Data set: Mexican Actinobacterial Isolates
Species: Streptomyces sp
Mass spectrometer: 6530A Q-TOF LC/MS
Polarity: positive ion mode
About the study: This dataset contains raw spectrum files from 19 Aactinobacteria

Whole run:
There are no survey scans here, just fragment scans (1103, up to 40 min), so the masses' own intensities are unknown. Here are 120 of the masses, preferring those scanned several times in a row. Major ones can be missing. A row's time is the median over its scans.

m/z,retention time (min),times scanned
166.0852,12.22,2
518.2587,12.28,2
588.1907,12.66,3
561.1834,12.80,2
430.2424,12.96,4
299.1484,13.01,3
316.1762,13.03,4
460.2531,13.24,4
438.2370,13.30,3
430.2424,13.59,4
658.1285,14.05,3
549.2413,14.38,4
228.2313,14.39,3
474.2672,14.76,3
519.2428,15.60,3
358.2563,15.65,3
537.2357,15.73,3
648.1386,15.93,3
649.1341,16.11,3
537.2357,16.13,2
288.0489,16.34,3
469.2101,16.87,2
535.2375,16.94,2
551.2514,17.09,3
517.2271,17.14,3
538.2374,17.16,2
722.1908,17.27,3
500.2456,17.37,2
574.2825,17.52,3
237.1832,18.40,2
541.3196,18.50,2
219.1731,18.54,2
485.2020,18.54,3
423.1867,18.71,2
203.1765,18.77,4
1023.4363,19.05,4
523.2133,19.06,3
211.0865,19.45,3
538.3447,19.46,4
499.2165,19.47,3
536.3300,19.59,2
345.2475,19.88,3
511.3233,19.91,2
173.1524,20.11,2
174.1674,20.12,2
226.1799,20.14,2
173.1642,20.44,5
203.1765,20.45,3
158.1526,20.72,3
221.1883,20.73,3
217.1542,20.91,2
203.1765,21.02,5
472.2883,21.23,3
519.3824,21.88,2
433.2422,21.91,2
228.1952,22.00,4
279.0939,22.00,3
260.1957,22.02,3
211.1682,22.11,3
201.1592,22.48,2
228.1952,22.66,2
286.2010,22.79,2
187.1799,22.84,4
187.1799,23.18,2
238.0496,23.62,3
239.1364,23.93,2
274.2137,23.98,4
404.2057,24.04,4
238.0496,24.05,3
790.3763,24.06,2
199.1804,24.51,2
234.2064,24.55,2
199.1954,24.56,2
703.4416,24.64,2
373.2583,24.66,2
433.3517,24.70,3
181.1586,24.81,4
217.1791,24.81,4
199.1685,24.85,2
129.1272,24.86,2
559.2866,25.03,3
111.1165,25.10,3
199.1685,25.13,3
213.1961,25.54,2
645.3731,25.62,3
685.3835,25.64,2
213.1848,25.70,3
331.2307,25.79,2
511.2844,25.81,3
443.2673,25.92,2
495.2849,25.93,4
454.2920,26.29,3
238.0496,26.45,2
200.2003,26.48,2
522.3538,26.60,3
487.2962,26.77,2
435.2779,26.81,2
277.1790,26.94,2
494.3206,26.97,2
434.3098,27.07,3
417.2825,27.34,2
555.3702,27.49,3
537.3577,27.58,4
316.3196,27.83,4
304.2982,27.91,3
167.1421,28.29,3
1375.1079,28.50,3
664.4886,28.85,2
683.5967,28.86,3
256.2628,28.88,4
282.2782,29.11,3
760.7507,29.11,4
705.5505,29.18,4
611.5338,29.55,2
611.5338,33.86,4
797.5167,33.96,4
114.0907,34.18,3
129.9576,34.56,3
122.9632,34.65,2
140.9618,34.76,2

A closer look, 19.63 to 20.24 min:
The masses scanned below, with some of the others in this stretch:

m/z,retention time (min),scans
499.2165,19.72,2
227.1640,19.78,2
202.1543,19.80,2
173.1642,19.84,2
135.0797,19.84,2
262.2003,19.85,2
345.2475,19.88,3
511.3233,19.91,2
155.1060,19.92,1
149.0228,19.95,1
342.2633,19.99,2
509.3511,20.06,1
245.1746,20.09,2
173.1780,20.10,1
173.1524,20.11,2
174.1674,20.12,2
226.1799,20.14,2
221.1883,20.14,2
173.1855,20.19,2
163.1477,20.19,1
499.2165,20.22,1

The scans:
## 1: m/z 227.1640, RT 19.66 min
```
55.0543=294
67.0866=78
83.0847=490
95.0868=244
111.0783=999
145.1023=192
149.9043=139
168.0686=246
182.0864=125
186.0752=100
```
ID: Tentative composition C13H23O3+. Much of the strong signal is not assigned to this ion.

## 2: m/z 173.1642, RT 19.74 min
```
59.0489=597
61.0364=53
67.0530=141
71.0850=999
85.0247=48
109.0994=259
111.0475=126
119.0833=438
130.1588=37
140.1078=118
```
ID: Low-mass fragments fit 71.0850 C5H11+, 59.0489 C3H7O+. No formula scored well. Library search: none.

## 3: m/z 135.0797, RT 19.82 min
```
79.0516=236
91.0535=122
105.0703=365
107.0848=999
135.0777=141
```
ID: C9H11O+; most likely C9H10O as [M+H]+. No structure assigned. Class: Benzene and substituted derivatives.
Peak assignments:
107.0848 C8H11+
105.0703 C8H9+
91.0535 C7H7+
Structure candidates for C9H10O [M+H]+, most likely first:
3,4-Dimethylbenzaldehyde, Cc1ccc(C=O)cc1C: 15%
2,4-Dimethylbenzaldehyde, Cc1ccc(C=O)c(C)c1: 7%
3,5-Dimethylbenzaldehyde, Cc1cc(C)cc(C=O)c1: 4%
something else: 74%

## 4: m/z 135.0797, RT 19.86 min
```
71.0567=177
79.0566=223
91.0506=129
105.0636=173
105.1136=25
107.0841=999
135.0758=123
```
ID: C9H11O+; most likely C9H10O as [M+H]+. No structure assigned.
Peak assignments:
107.0841 C8H11+
Structure candidates for C9H10O [M+H]+, most likely first:
2,4-Dimethylbenzaldehyde, Cc1ccc(C=O)c(C)c1: 23%
3,4-Dimethylbenzaldehyde, Cc1ccc(C=O)cc1C: 7%
3,5-Dimethylbenzaldehyde, Cc1cc(C)cc(C=O)c1: 4%
something else: 66%

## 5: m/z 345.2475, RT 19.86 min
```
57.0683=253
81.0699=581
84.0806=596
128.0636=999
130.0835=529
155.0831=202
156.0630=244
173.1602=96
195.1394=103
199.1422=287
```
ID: Low-mass fragments fit 84.0806 C5H10N+, 57.0683 C4H9+. Possible markers: 84.0806 (lysine or pipecolate immonium). No formula scored well. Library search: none.

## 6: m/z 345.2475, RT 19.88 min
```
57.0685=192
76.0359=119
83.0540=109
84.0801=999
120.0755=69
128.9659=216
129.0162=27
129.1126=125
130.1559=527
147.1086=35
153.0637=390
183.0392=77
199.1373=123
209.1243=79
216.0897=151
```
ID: Low-mass fragments fit 84.0801 C5H10N+, 57.0685 C4H9+. Possible markers: 84.0801 (lysine or pipecolate immonium). No formula scored well. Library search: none.

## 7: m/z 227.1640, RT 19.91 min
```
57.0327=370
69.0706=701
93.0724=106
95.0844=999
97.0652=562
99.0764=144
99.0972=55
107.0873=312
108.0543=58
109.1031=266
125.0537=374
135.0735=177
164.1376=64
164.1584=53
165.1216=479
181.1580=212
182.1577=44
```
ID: Composition C13H23O3+; not identified further.
Peak assignments:
181.1580 C12H21O+
97.0652 C6H9O+
95.0844 C7H11+
69.0706 C5H9+
57.0327 C3H5O+
Structure candidates for C13H22O3 [M+H]+, most likely first:
Fresh decan-2-one, CC1CCC(C(C)C)C2(C1)OC(=O)C(C)O2: 17%
CC12CCOC1OOC(C)(C1CCCC1)C2: 12%
Harzianumol D, CC=CCCC(=O)C(O)C(O)CCC=CC: 6%
something else: 65%

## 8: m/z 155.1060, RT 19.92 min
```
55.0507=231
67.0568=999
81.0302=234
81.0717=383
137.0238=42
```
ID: Tentative composition C9H15O2+. Much of the strong signal is not assigned to this ion.

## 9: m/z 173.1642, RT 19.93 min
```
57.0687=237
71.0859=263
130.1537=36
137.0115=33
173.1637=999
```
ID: C9H21N2O+; most likely C9H20N2O as [M+H]+. No structure assigned.
Peak assignments:
173.1637 C9H21N2O+ (precursor)
71.0859 C5H11+
57.0687 C4H9+
Structure candidates for C9H20N2O [M+H]+, most likely first:
octylurea, CCCCCCCCNC(N)=O: 48%
something else: 52%

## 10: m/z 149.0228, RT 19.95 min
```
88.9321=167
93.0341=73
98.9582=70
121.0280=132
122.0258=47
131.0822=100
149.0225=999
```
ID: Tentative composition C8H5O3+.

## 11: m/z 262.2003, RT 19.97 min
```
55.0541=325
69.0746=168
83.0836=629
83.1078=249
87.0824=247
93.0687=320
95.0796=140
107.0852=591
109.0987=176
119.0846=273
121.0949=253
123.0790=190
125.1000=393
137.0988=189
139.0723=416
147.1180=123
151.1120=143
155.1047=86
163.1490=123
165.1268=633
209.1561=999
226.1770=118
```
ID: Tentative composition C13H28NO4+. This ion alone may not settle the call.
Peak assignments:
165.1268 C11H17O+
163.1490 C12H19+
151.1120 C10H15O+
147.1180 C11H15+
123.0790 C8H11O+
119.0846 C9H11+
107.0852 C8H11+
93.0687 C7H9+
83.0836 C6H11+
55.0541 C4H7+

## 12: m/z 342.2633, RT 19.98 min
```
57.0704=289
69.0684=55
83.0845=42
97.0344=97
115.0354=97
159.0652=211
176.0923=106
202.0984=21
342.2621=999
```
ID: Ranked ion formulas (unconfirmed): C19H36NO4+ 0.70. Assuming C19H36NO4+: fragments: 176.0923 C7H14NO4+, 159.0652 C7H11O4+, 83.0845 C6H11+, 69.0684 C5H9+, 57.0704 C4H9+. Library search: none.

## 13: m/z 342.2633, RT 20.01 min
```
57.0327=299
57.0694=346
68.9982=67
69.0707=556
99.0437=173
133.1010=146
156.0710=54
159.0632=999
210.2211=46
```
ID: Low-mass fragments fit 69.0707 C5H9+, 57.0694 C4H9+, 57.0327 C3H5O+. No formula scored well. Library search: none.

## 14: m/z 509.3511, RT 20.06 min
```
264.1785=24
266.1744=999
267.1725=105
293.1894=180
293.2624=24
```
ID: Tentative composition C26H50N2NaO6+. This ion alone may not settle the call.

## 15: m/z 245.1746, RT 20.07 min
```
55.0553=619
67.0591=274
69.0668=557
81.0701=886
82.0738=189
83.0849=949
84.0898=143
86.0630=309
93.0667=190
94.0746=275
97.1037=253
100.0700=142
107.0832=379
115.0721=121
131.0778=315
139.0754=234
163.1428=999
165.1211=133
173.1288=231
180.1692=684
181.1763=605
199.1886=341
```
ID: Composition C13H25O4+; not identified further. Much of the strong signal is not assigned to this ion.

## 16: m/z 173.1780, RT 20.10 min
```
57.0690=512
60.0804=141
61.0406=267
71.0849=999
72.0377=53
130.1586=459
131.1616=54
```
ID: Low-mass fragments fit 130.1586 C8H20N+. Ranked ion formulas (unconfirmed): C8H21N4+ 0.18. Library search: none.

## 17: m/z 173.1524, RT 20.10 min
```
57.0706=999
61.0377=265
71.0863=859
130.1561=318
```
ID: C10H21O2+; most likely C10H20O2 as [M+H]+. No structure assigned.
Peak assignments:
71.0863 C5H11+
57.0706 C4H9+
Structure candidates for C10H20O2 [M+H]+, most likely first:
Octyl acetate, CCCCCCCCOC(C)=O: 19%
2-Ethylhexyl acetate, CCCCC(CC)COC(C)=O: 9%
something else: 72%

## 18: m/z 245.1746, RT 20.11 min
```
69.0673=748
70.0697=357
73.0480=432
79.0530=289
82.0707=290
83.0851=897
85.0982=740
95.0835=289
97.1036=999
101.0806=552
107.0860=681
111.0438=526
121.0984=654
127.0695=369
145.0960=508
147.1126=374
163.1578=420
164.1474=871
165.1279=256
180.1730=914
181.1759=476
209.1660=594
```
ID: Composition C13H25O4+; not identified further. This scan alone may not settle the call. Much of the strong signal is not assigned to this ion.

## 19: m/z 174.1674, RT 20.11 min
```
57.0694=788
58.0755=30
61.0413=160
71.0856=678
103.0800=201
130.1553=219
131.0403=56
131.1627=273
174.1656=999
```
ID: No formula scored well. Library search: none.

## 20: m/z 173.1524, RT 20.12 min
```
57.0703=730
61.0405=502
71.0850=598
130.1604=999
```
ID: C10H21O2+; most likely C10H20O2 as [M+H]+. No structure assigned.

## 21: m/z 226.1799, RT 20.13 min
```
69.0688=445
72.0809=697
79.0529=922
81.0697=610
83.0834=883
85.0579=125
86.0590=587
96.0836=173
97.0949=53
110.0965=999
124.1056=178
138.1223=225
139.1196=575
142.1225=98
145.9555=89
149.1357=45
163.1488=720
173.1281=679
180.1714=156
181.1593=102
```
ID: C13H24NO2+; most likely C13H23NO2 as [M+H]+. No structure assigned.
Peak assignments:
181.1593 C12H21O+
163.1488 C12H19+
142.1225 C8H16NO+
110.0965 C7H12N+
86.0590 C4H8NO+
81.0697 C6H9+
79.0529 C6H7+
72.0809 C4H10N+
69.0688 C5H9+

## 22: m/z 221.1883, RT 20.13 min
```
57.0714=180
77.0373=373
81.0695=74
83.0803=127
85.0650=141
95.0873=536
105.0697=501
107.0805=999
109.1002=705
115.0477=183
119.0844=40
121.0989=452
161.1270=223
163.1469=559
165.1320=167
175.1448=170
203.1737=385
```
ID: Tentative composition C15H25O+. Much of the strong signal is not assigned to this ion.

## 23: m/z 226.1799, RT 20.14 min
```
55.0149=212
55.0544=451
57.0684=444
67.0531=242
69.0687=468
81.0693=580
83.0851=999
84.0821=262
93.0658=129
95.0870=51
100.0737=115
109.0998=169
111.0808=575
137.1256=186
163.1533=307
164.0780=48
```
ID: Composition C13H24NO2+; not identified further.
Peak assignments:
111.0808 C7H11O+
109.0998 C8H13+
100.0737 C5H10NO+
95.0870 C7H11+
84.0821 C5H10N+
83.0851 C6H11+
81.0693 C6H9+
69.0687 C5H9+
67.0531 C5H7+
57.0684 C4H9+
55.0544 C4H7+

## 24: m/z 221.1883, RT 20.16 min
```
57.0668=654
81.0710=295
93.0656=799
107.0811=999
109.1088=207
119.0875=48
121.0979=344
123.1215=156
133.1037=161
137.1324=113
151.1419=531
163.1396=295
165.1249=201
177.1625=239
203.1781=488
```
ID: Precursor loses H2O to 203.1781, C4H8 to 165.1249. No formula scored well. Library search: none.

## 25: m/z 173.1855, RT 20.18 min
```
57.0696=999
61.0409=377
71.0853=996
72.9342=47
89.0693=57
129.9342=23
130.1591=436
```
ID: No formula scored well. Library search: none.

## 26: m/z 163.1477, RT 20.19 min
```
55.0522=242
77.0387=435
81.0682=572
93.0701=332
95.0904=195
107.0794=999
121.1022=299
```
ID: Tentative composition C12H19+.
Peak assignments:
121.1022 C9H13+
93.0701 C7H9+
81.0682 C6H9+
77.0387 C6H5+
55.0522 C4H7+

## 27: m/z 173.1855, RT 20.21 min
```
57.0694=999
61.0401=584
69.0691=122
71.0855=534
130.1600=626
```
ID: No formula scored well. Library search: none.

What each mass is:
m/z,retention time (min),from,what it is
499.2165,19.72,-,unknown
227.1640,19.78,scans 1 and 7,tentatively C13H23O3+ (the spectrum may be mixed)
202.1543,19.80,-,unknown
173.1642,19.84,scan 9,probably C9H20N2O [M+H]+
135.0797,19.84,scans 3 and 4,probably C9H10O [M+H]+
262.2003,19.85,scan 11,tentatively C13H28NO4+
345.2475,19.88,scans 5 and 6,unknown
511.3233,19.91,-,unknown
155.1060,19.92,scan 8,tentatively C9H15O2+ (the spectrum may be mixed)
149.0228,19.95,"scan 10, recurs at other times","tentatively C8H5O3+ (perhaps background, or a peak's tail)"
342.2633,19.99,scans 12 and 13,unknown
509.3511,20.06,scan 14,tentatively C26H50N2NaO6+
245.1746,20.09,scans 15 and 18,probably C13H25O4+ (the spectrum may be mixed)
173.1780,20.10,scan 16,unknown
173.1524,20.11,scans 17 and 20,probably C10H20O2 [M+H]+
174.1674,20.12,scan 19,unknown
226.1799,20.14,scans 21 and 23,probably C13H23NO2 [M+H]+
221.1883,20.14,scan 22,tentatively C15H25O+ (the spectrum may be mixed)
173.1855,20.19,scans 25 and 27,unknown
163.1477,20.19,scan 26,tentatively C12H19+
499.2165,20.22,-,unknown